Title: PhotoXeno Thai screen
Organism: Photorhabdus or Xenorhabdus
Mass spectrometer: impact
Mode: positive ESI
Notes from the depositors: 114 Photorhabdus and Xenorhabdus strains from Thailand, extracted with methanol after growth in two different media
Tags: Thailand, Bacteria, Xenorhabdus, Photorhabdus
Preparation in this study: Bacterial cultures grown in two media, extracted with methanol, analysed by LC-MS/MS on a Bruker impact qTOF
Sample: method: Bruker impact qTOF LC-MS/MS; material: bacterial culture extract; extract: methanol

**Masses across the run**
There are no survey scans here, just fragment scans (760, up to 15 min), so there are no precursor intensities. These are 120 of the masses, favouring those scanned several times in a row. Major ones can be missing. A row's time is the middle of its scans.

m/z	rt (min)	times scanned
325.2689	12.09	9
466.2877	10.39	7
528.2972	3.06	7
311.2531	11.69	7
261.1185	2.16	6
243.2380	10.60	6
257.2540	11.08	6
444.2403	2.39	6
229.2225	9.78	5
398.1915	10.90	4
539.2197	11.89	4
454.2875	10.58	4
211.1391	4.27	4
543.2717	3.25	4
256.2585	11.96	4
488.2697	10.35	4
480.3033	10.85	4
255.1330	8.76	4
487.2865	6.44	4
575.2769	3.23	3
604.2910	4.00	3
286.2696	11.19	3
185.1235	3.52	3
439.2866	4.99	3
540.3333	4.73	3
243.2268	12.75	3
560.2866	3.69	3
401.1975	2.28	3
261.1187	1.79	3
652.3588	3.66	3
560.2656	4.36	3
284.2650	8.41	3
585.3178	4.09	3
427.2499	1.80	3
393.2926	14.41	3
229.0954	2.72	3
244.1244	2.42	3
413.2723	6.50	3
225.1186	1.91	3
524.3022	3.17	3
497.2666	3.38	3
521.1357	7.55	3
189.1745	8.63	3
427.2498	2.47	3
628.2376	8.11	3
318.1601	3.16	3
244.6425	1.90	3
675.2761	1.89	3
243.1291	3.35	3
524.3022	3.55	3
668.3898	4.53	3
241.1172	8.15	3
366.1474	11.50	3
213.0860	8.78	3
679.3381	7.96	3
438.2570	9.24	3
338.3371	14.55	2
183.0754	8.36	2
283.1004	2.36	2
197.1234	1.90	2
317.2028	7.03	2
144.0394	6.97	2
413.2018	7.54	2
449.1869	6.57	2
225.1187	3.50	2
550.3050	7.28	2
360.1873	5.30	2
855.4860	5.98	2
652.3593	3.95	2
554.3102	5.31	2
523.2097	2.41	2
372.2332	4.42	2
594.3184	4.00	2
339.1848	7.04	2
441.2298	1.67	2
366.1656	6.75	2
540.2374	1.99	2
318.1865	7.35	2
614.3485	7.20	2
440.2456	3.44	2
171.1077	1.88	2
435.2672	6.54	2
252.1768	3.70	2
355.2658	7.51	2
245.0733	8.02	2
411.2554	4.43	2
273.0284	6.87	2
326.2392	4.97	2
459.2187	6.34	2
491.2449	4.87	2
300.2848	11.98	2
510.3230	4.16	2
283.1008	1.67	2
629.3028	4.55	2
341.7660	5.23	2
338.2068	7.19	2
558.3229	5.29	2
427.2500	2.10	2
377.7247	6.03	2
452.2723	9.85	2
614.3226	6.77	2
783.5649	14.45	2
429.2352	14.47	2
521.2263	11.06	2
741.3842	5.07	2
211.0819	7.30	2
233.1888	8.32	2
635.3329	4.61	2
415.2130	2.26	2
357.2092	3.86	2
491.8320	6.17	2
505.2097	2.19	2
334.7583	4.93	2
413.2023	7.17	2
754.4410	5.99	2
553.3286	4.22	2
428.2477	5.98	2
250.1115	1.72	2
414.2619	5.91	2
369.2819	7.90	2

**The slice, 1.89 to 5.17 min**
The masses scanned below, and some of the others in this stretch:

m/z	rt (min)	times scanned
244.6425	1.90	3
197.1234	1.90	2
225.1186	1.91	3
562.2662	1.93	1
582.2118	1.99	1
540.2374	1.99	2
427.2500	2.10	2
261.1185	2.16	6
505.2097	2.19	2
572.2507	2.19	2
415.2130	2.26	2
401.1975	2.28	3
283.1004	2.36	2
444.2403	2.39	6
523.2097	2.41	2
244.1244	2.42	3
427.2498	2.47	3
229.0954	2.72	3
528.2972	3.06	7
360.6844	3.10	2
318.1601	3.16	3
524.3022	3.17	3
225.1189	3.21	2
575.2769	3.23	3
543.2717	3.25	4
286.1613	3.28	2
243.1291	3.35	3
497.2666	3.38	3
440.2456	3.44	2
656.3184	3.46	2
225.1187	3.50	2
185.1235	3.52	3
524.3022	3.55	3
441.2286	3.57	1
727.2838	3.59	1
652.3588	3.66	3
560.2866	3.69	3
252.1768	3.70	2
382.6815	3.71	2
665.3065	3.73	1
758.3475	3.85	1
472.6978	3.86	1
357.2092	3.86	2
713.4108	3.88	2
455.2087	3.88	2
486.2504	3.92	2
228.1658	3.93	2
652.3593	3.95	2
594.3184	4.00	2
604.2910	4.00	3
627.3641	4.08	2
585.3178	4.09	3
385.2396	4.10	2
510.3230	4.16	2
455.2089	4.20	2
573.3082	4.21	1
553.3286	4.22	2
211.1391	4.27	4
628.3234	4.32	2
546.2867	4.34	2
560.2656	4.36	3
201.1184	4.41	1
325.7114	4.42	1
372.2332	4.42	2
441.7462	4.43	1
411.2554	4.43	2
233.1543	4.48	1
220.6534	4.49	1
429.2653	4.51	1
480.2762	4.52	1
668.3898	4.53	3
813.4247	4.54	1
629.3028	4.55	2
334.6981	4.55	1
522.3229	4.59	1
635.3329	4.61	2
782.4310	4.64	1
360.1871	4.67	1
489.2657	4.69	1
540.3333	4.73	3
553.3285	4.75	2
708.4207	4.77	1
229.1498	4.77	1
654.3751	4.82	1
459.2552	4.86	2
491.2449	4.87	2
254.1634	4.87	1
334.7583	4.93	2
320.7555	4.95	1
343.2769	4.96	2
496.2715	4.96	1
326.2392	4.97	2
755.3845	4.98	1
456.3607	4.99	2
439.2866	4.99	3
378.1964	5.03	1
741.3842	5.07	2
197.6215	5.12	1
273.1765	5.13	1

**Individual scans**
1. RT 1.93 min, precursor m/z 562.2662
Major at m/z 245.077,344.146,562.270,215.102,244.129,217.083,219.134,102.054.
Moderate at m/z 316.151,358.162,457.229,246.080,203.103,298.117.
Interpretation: Low-mass fragments fit 102.054 C4H8NO2+.

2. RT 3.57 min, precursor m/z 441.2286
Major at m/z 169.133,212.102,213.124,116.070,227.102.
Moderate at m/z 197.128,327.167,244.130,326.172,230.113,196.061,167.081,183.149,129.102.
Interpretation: Best ion formula, uncertain: C20H33N4O7+.
Assigned peaks: m/z 230.113 C9H16N3O4+ | m/z 227.102 C10H15N2O4+ | m/z 212.102 C9H14N3O3+ | m/z 197.128 C10H17N2O2+ | m/z 196.061 C9H10NO4+ | m/z 183.149 C10H19N2O+ | m/z 169.133 C9H17N2O+ | m/z 167.081 C8H11N2O2+ | m/z 129.102 C6H13N2O+ | m/z 116.070 C5H10NO2+

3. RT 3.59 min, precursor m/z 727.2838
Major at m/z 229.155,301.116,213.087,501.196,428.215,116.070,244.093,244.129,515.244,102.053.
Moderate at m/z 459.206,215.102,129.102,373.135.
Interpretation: Low-mass fragments fit 116.070 C5H10NO2+, 102.053 C4H8NO2+.

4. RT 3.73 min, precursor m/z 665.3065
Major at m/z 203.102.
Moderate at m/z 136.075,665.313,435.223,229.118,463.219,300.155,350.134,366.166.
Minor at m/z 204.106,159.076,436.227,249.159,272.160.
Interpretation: Ion C30H45N6O11+, likely [M+H]+ of C30H44N6O11; structure open.
Assigned peaks: m/z 665.313 C30H45N6O11+ (precursor) | m/z 249.159 C14H21N2O2+ | m/z 159.076 C6H11N2O3+ | m/z 136.075 C8H10NO+

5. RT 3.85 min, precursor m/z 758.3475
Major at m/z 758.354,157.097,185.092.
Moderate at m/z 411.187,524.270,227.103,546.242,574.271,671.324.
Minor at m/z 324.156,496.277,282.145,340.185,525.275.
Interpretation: Best ion formula, uncertain: C32H52N7O14+.
Assigned peaks: m/z 758.354 C32H52N7O14+ (precursor) | m/z 671.324 C29H47N6O12+ | m/z 185.092 C8H13N2O3+ | m/z 157.097 C7H13N2O2+

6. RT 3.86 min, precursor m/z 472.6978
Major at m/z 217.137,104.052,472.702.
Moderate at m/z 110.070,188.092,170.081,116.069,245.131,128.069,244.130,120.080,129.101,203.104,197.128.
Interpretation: Low-mass fragments fit 116.069 C5H10NO2+.

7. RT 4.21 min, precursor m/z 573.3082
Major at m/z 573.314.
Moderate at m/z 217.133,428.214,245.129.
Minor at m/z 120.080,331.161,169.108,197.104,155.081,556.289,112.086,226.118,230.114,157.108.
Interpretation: Tentatively NC(N)=NCCCC(N)C(=O)NCC(=O)N1CCCC1C(=O)NC(Cc1ccccc1)C(=O)N1CCCC1C(=O)O or a related isomer (C27H40N8O6, [M+H]+). Class: Polypeptides.
Assigned peaks: m/z 573.314 C27H41N8O6+ (precursor) | m/z 556.289 C27H38N7O6+ | m/z 226.118 C10H16N3O3+ | m/z 217.133 C13H17N2O+ | m/z 169.108 C7H13N4O+ | m/z 157.108 C6H13N4O+ | m/z 155.081 C7H11N2O2+ | m/z 112.086 C5H10N3+
Possible structures for C27H40N8O6 [M+H]+ (probability): 0.10 NC(N)=NCCCC(N)C(=O)NCC(=O)N1CCCC1C(=O)NC(Cc1ccccc1)C(=O)N1CCCC1C(=O)O | 0.90 none of these

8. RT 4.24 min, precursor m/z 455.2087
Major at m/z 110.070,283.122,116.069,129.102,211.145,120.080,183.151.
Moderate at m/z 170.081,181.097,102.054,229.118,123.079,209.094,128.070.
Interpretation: Ion C20H31N4O8+, likely [M+H-H2O]+ of C20H32N4O9; structure open. A better scan would help confirm this.
Assigned peaks: m/z 283.122 C8H19N4O7+ | m/z 229.118 C10H17N2O4+ | m/z 209.094 C15H13O+ | m/z 181.097 C9H13N2O2+ | m/z 170.081 C8H12NO3+ | m/z 129.102 C6H13N2O+ | m/z 128.070 C6H10NO2+ | m/z 123.079 C8H11O+ | m/z 116.069 C5H10NO2+ | m/z 110.070 C5H8N3+ | m/z 102.054 C4H8NO2+
Possible structures for C20H32N4O9 [M+H-H2O]+ (probability): 0.13 CC(C)C(NC(=O)C(CCC(=O)O)NC(=O)C1CCCN1C(=O)C(N)CCC(=O)O)C(=O)O (in silico) | 0.87 none of these

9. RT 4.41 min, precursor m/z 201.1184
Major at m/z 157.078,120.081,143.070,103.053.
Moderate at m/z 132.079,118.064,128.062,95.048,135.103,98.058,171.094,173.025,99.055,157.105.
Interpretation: No confident match or formula.

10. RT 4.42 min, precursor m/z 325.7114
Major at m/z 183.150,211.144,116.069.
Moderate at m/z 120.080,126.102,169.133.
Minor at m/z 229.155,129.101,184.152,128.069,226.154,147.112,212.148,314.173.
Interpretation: Low-mass fragments fit 116.069 C5H10NO2+.

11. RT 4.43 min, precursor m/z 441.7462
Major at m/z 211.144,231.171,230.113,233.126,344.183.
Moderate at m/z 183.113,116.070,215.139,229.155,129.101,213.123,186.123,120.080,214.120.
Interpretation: Low-mass fragments fit 116.070 C5H10NO2+.

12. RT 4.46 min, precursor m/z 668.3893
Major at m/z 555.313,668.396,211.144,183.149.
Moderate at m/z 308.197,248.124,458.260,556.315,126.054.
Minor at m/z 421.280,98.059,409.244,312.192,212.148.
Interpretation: Tentatively CCC(C)C(N)C(=O)N1CCCC1C(=O)N1CCCC1C(=O)NC(CC(C)C)C(=O)NC(C(=O)NC(CCC(N)=O)C(=O)O)C(C)O or a related isomer (C31H53N7O9, [M+H]+). Class: Polypeptides.
Assigned peaks: m/z 668.396 C31H54N7O9+ (precursor) | m/z 211.144 C11H19N2O2+ | m/z 183.149 C10H19N2O+ | m/z 126.054 C6H8NO2+ | m/z 98.059 C5H8NO+
Possible structures for C31H53N7O9 [M+H]+ (probability): 0.24 CCC(C)C(N)C(=O)N1CCCC1C(=O)N1CCCC1C(=O)NC(CC(C)C)C(=O)NC(C(=O)NC(CCC(N)=O)C(=O)O)C(C)O | 0.76 none of these

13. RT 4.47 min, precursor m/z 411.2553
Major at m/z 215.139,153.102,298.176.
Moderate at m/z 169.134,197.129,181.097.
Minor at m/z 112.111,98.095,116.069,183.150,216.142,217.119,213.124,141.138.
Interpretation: Ion C20H35N4O5+, likely [M+H]+ of C20H34N4O5; structure open.
Assigned peaks: m/z 215.139 C10H19N2O3+ | m/z 197.129 C10H17N2O2+ | m/z 183.150 C10H19N2O+ | m/z 181.097 C9H13N2O2+ | m/z 169.134 C9H17N2O+ | m/z 153.102 C8H13N2O+ | m/z 141.138 C8H17N2+ | m/z 116.069 C5H10NO2+ | m/z 112.111 C7H14N+ | m/z 98.095 C6H12N+

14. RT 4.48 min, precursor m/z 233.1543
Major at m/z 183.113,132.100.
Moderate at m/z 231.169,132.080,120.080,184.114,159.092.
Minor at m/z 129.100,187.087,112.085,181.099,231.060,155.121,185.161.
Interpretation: Not annotated.

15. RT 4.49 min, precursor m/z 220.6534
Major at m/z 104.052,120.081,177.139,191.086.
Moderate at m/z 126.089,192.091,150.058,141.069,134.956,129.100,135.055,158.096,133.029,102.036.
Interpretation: Unassigned.

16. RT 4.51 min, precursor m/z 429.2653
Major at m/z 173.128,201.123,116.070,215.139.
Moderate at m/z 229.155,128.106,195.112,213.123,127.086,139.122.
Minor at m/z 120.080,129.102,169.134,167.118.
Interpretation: Best ion formula, uncertain: C20H37N4O6+. Another ion of the same compound would help confirm this.
Assigned peaks: m/z 215.139 C10H19N2O3+ | m/z 213.123 C10H17N2O3+ | m/z 201.123 C9H17N2O3+ | m/z 195.112 C10H15N2O2+ | m/z 173.128 C8H17N2O2+ | m/z 169.134 C9H17N2O+ | m/z 167.118 C9H15N2O+ | m/z 139.122 C8H15N2+ | m/z 129.102 C6H13N2O+ | m/z 128.106 C7H14NO+ | m/z 127.086 C6H11N2O+ | m/z 116.070 C5H10NO2+

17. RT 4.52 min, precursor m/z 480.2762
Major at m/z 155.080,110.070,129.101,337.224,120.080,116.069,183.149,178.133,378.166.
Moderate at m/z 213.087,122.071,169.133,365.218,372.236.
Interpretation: Ion C23H38N5O6+, likely [M+H]+ of C23H37N5O6; structure open. Class: Polypeptides. A better scan would help confirm this.
Assigned peaks: m/z 378.166 C18H24N3O6+ | m/z 365.218 C18H29N4O4+ | m/z 183.149 C10H19N2O+ | m/z 178.133 C10H16N3+ | m/z 169.133 C9H17N2O+ | m/z 155.080 C7H11N2O2+ | m/z 129.101 C6H13N2O+ | m/z 122.071 C6H8N3+ | m/z 116.069 C5H10NO2+ | m/z 110.070 C5H8N3+
Possible structures for C23H37N5O6 [M+H]+ (probability): 0.46 CCC(C)C(NC(=O)C1CCCN1C(=O)CNC(=O)C1CCCN1)C(=O)N1CCCC1C(=O)O | 0.03 CC(C)CC(NC(=O)C1CCCN1C(=O)CNC(=O)C1CCCN1)C(=O)N1CCCC1C(=O)O (in silico) | 0.51 none of these

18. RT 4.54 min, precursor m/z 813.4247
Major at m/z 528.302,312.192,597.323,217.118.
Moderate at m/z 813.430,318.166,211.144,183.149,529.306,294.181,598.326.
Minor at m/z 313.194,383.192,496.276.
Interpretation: Ion C36H61N8O13+, likely [M+H]+ of C36H60N8O13; structure open.
Assigned peaks: m/z 813.430 C36H61N8O13+ (precursor) | m/z 211.144 C11H19N2O2+ | m/z 183.149 C10H19N2O+

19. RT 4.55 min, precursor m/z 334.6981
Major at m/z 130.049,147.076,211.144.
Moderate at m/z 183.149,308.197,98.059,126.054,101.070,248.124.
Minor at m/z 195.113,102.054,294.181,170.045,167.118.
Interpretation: Low-mass fragments fit 102.054 C4H8NO2+, 101.070 C4H9N2O+.

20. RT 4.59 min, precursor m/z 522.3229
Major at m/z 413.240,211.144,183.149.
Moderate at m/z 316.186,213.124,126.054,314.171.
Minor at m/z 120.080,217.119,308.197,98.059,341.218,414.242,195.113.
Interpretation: Best ion formula, uncertain: C26H44N5O6+. Another ion of the same compound would help confirm this.
Assigned peaks: m/z 308.197 C16H26N3O3+ | m/z 211.144 C11H19N2O2+ | m/z 195.113 C10H15N2O2+ | m/z 183.149 C10H19N2O+ | m/z 126.054 C6H8NO2+ | m/z 98.059 C5H8NO+

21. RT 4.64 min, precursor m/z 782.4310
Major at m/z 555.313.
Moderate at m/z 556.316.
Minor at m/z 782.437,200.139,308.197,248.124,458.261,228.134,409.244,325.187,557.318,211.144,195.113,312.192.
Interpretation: Tentatively CCC(C)C(NC(=O)C(N)CC(N)=O)C(=O)N1CCCC1C(=O)N1CCCC1C(=O)NC(CC(C)C)C(=O)NC(C(=O)NC(CCC(N)=O)C(=O)O)C(C)O or a related isomer (C35H59N9O11, [M+H]+). Class: Polypeptides.
Assigned peaks: m/z 782.437 C35H60N9O11+ (precursor) | m/z 200.139 C9H18N3O2+
Possible structures for C35H59N9O11 [M+H]+ (probability): 0.26 CCC(C)C(NC(=O)C(N)CC(N)=O)C(=O)N1CCCC1C(=O)N1CCCC1C(=O)NC(CC(C)C)C(=O)NC(C(=O)NC(CCC(N)=O)C(=O)O)C(C)O | 0.74 none of these

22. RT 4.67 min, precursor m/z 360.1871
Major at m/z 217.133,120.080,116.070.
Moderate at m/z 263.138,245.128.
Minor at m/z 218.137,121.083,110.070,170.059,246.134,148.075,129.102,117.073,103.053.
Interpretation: Tentatively Pro-Phe-Pro, O=C(NC(Cc1ccccc1)C(=O)N1CCCC1C(=O)O)C1CCCN1 or a related isomer (C19H25N3O4, [M+H]+). Class: Polypeptides.
Assigned peaks: m/z 263.138 C14H19N2O3+ | m/z 245.128 C14H17N2O2+ | m/z 217.133 C13H17N2O+ | m/z 116.070 C5H10NO2+ | m/z 110.070 C5H8N3+
Possible structures for C19H25N3O4 [M+H]+ (probability): 0.48 Pro-Phe-Pro, O=C(NC(Cc1ccccc1)C(=O)N1CCCC1C(=O)O)C1CCCN1 | 0.08 Phe-Pro-Pro, NC(Cc1ccccc1)C(=O)N1CCCC1C(=O)N1CCCC1C(=O)O | 0.44 none of these

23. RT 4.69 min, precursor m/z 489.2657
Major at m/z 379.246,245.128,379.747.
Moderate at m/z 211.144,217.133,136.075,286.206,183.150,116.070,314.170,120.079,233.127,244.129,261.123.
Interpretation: Tentatively CC(C)CC(N)C(=O)N1CCCC1C(=O)NC(Cc1ccc(O)cc1)C(=O)N1CCCC1C(=O)O or a related isomer (C25H36N4O6, [M+H]+). A better scan would help confirm this.
Assigned peaks: m/z 244.129 C10H18N3O4+ | m/z 233.127 C13H17N2O2+ | m/z 217.133 C13H17N2O+ | m/z 211.144 C11H19N2O2+ | m/z 183.150 C10H19N2O+ | m/z 136.075 C8H10NO+ | m/z 116.070 C5H10NO2+
Possible structures for C25H36N4O6 [M+H]+ (probability): 0.27 CC(C)CC(N)C(=O)N1CCCC1C(=O)NC(Cc1ccc(O)cc1)C(=O)N1CCCC1C(=O)O | 0.04 CCC(C)C(N)C(=O)N1CCCC1C(=O)NC(Cc1ccc(O)cc1)C(=O)N1CCCC1C(=O)O (in silico) | 0.69 none of these

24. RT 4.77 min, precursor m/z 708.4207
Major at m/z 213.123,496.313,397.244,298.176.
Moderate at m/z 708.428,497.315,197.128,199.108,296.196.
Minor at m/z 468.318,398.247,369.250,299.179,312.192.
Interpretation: Likely CC(C)C(NC(=O)C(NC(=O)C1CCCN1C(=O)C(N)C(C)O)C(C)C)C(=O)NC(C(=O)N1CCCC1C(=O)N1CCCC1C(=O)O)C(C)C or a close isomer (C34H57N7O9, [M+H]+). Class: Polypeptides.
Assigned peaks: m/z 708.428 C34H58N7O9+ (precursor) | m/z 213.123 C10H17N2O3+ | m/z 199.108 C9H15N2O3+ | m/z 197.128 C10H17N2O2+

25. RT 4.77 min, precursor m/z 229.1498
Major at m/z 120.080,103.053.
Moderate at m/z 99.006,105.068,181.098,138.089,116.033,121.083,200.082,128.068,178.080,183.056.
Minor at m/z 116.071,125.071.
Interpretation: Mass differences fit C3H9NO2 to 138.089.

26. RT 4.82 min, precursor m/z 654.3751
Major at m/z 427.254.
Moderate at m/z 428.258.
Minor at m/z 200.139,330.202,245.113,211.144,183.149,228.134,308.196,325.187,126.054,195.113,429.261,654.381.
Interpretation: Tentatively CCC(C)C(NC(=O)C(N)CC(N)=O)C(=O)N1CCCC1C(=O)N1CCCC1C(=O)NC(CC(C)C)C(=O)NC(C(=O)O)C(C)O or a related isomer (C30H51N7O9, [M+H]+). Class: Polypeptides.
Assigned peaks: m/z 654.381 C30H52N7O9+ (precursor) | m/z 211.144 C11H19N2O2+ | m/z 200.139 C9H18N3O2+ | m/z 183.149 C10H19N2O+
Possible structures for C30H51N7O9 [M+H]+ (probability): 0.37 CCC(C)C(NC(=O)C(N)CC(N)=O)C(=O)N1CCCC1C(=O)N1CCCC1C(=O)NC(CC(C)C)C(=O)NC(C(=O)O)C(C)O | 0.06 CC(C)CC(NC(=O)C1CCCN1C(=O)C1CCCN1C(=O)C(CC(C)C)NC(=O)C(N)CC(N)=O)C(=O)NC(C(=O)O)C(C)O | 0.57 none of these

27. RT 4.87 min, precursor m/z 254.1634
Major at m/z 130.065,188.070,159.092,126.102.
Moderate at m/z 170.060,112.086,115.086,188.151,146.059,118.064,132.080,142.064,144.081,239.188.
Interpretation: Unknown.

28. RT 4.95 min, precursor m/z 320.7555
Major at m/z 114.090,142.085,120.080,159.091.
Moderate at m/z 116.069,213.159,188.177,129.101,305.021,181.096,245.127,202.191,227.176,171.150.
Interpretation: Low-mass fragments fit 116.069 C5H10NO2+.

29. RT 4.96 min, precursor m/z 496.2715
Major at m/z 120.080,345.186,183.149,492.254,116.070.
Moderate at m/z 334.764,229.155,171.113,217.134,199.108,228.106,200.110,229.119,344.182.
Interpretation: Ion C23H38N5O7+, likely [M+H]+ of C23H37N5O7; structure open. Class: Polypeptides. A better scan would help confirm this.
Assigned peaks: m/z 345.186 C17H29O7+ | m/z 217.134 C13H17N2O+ | m/z 199.108 C9H15N2O3+ | m/z 183.149 C10H19N2O+ | m/z 171.113 C8H15N2O2+ | m/z 116.070 C5H10NO2+
Possible structures for C23H37N5O7 [M+H]+ (probability): 0.12 CCC(C)C(NC(=O)C1CCCN1C(=O)CNC(=O)C1CCC(=O)N1)C(=O)NC(C(=O)O)C(C)C (in silico) | 0.03 CC(C)CC(NC(=O)C1CCCN1C(=O)CNC(=O)C1CCC(=O)N1)C(=O)NC(C(=O)O)C(C)C (in silico) | 0.85 none of these

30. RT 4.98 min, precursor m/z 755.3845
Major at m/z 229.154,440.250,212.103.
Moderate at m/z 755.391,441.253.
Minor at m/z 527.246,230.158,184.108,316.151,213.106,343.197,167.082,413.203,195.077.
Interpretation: Ion C33H55N8O12+, likely [M+H]+ of C33H54N8O12; structure open.
Assigned peaks: m/z 755.391 C33H55N8O12+ (precursor) | m/z 229.154 C11H21N2O3+ | m/z 212.103 C9H14N3O3+ | m/z 195.077 C9H11N2O3+ | m/z 184.108 C8H14N3O2+ | m/z 167.082 C8H11N2O2+

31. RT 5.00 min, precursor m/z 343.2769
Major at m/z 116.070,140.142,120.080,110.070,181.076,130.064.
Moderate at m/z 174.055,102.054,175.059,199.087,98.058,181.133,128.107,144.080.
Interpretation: Best ion formula, uncertain: C16H35N6O2+. A better scan would help confirm this.
Assigned peaks: m/z 181.133 C10H17N2O+ | m/z 181.076 C12H9N2+ | m/z 174.055 C10H8NO2+ | m/z 144.080 C10H10N+ | m/z 140.142 C9H18N+ | m/z 130.064 C9H8N+ | m/z 128.107 C7H14NO+ | m/z 116.070 C5H10NO2+ | m/z 110.070 C5H8N3+ | m/z 102.054 C4H8NO2+

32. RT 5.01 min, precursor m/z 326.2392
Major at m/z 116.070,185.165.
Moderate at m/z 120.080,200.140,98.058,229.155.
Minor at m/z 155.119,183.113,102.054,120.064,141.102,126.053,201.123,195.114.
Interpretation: Low-mass fragments fit 120.064 C4H10NO3+, 116.070 C5H10NO2+, 102.054 C4H8NO2+.

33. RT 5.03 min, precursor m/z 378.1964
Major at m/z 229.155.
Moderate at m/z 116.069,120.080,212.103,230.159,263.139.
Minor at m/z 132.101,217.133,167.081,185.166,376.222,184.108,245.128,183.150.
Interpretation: Best ion formula, uncertain: C19H28N3O5+. A better scan would help confirm this.
Assigned peaks: m/z 263.139 C14H19N2O3+ | m/z 245.128 C14H17N2O2+ | m/z 229.155 C11H21N2O3+ | m/z 217.133 C13H17N2O+ | m/z 212.103 C9H14N3O3+ | m/z 185.166 C10H21N2O+ | m/z 184.108 C8H14N3O2+ | m/z 183.150 C10H19N2O+ | m/z 167.081 C8H11N2O2+ | m/z 132.101 C6H14NO2+ | m/z 116.069 C5H10NO2+

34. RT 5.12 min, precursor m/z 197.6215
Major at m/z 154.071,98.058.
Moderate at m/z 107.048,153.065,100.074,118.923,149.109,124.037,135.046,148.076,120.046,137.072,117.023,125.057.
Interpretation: No confident match or formula.

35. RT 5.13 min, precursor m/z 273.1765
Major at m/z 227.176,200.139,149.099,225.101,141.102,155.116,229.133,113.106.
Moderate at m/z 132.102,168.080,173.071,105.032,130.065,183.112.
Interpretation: Low-mass fragments fit 113.106 C6H13N2+.

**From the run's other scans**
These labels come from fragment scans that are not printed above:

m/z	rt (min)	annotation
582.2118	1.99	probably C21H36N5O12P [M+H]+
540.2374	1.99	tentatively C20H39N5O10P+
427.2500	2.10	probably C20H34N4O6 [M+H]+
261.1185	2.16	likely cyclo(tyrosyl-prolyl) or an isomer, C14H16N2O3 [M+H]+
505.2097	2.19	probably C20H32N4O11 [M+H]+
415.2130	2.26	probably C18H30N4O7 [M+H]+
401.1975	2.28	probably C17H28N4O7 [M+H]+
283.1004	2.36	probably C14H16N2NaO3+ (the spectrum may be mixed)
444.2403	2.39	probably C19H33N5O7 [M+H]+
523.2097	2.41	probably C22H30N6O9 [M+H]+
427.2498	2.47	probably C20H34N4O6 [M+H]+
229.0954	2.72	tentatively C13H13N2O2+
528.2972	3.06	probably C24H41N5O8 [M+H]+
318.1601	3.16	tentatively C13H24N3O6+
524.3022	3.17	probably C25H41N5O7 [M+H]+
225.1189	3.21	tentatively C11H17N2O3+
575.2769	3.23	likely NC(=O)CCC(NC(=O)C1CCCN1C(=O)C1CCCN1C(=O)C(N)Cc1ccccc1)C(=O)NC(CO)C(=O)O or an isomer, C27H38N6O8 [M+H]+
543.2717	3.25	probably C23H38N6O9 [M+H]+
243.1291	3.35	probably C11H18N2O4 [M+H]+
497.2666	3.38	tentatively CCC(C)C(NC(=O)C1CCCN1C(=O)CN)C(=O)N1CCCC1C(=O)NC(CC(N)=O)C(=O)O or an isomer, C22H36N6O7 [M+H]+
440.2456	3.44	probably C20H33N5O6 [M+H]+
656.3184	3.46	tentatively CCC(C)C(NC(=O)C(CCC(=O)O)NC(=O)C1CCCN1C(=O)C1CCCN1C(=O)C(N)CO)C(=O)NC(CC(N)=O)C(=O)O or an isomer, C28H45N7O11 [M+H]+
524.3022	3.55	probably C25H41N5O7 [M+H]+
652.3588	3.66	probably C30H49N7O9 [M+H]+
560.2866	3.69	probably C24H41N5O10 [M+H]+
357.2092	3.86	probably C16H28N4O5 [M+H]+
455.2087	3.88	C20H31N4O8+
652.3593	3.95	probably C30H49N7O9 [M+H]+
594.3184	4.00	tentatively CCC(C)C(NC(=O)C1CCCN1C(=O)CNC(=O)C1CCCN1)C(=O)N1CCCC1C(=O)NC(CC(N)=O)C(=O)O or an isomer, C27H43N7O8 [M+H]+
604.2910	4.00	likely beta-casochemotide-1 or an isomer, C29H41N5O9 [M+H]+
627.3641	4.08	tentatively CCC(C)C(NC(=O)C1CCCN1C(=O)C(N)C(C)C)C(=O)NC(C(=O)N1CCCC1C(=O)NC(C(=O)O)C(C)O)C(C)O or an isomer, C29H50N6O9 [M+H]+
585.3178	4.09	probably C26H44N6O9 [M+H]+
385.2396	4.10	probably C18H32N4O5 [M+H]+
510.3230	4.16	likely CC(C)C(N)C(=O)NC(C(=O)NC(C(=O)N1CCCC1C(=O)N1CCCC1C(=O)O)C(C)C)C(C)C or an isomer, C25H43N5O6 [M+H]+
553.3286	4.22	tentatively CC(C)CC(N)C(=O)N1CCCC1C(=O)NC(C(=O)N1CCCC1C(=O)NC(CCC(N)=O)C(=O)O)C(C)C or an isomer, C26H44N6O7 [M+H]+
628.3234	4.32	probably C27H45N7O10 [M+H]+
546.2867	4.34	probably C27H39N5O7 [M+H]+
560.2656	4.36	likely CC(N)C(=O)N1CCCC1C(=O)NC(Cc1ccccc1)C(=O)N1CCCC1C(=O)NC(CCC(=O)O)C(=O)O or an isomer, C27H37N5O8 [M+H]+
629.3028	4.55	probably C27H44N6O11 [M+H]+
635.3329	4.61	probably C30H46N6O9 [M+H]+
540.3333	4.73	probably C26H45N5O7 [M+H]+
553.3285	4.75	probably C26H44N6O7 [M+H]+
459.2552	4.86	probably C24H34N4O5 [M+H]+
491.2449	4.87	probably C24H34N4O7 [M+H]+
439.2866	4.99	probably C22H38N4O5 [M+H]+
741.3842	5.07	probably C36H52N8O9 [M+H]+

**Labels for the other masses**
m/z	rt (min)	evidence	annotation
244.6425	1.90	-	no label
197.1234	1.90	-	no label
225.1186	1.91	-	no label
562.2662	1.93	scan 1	no label
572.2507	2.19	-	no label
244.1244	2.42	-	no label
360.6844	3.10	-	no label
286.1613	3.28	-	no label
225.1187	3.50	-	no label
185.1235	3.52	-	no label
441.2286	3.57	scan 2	tentatively C20H33N4O7+
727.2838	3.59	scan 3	no label
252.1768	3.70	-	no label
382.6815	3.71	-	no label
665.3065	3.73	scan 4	probably C30H44N6O11 [M+H]+
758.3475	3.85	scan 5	tentatively C32H52N7O14+
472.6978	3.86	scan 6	no label
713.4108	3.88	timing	probably [2M+H]+ of the molecule that gives 357.2092 (C16H28N4O5)
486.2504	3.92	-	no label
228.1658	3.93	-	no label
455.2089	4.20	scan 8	probably C20H32N4O9 [M+H-H2O]+
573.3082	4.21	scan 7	tentatively NC(N)=NCCCC(N)C(=O)NCC(=O)N1CCCC1C(=O)NC(Cc1ccccc1)C(=O)N1CCCC1C(=O)O or an isomer, C27H40N8O6 [M+H]+
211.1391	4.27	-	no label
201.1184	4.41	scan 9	no label
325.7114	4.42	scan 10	no label
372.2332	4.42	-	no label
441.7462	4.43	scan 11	no label
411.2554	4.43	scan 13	probably C20H34N4O5 [M+H]+
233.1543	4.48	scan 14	no label
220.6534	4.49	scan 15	no label
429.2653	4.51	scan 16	tentatively C20H37N4O6+
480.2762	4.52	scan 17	probably C23H37N5O6 [M+H]+
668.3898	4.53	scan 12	tentatively CCC(C)C(N)C(=O)N1CCCC1C(=O)N1CCCC1C(=O)NC(CC(C)C)C(=O)NC(C(=O)NC(CCC(N)=O)C(=O)O)C(C)O or an isomer, C31H53N7O9 [M+H]+
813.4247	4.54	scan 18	probably C36H60N8O13 [M+H]+
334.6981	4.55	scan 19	no label
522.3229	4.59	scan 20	tentatively C26H44N5O6+
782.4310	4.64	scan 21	tentatively CCC(C)C(NC(=O)C(N)CC(N)=O)C(=O)N1CCCC1C(=O)N1CCCC1C(=O)NC(CC(C)C)C(=O)NC(C(=O)NC(CCC(N)=O)C(=O)O)C(C)O or an isomer, C35H59N9O11 [M+H]+
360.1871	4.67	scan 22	tentatively Pro-Phe-Pro or an isomer, C19H25N3O4 [M+H]+
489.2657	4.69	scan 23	tentatively CC(C)CC(N)C(=O)N1CCCC1C(=O)NC(Cc1ccc(O)cc1)C(=O)N1CCCC1C(=O)O or an isomer, C25H36N4O6 [M+H]+
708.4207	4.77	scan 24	likely CC(C)C(NC(=O)C(NC(=O)C1CCCN1C(=O)C(N)C(C)O)C(C)C)C(=O)NC(C(=O)N1CCCC1C(=O)N1CCCC1C(=O)O)C(C)C or an isomer, C34H57N7O9 [M+H]+
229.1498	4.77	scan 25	no label
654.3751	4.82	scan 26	tentatively CCC(C)C(NC(=O)C(N)CC(N)=O)C(=O)N1CCCC1C(=O)N1CCCC1C(=O)NC(CC(C)C)C(=O)NC(C(=O)O)C(C)O or an isomer, C30H51N7O9 [M+H]+
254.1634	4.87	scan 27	no label
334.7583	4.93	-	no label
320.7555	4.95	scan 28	no label
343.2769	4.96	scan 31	tentatively C16H35N6O2+
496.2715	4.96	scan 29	probably C23H37N5O7 [M+H]+
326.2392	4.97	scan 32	no label
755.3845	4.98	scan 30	probably C33H54N8O12 [M+H]+
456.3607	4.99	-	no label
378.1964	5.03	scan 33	tentatively C19H28N3O5+
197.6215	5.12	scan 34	no label
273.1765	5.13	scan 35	no label

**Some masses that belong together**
- At 3.86 min, 2 masses probably come from one molecule, C16H28N4O5: 357.2092 [M+H]+ and 713.4108 [2M+H]+.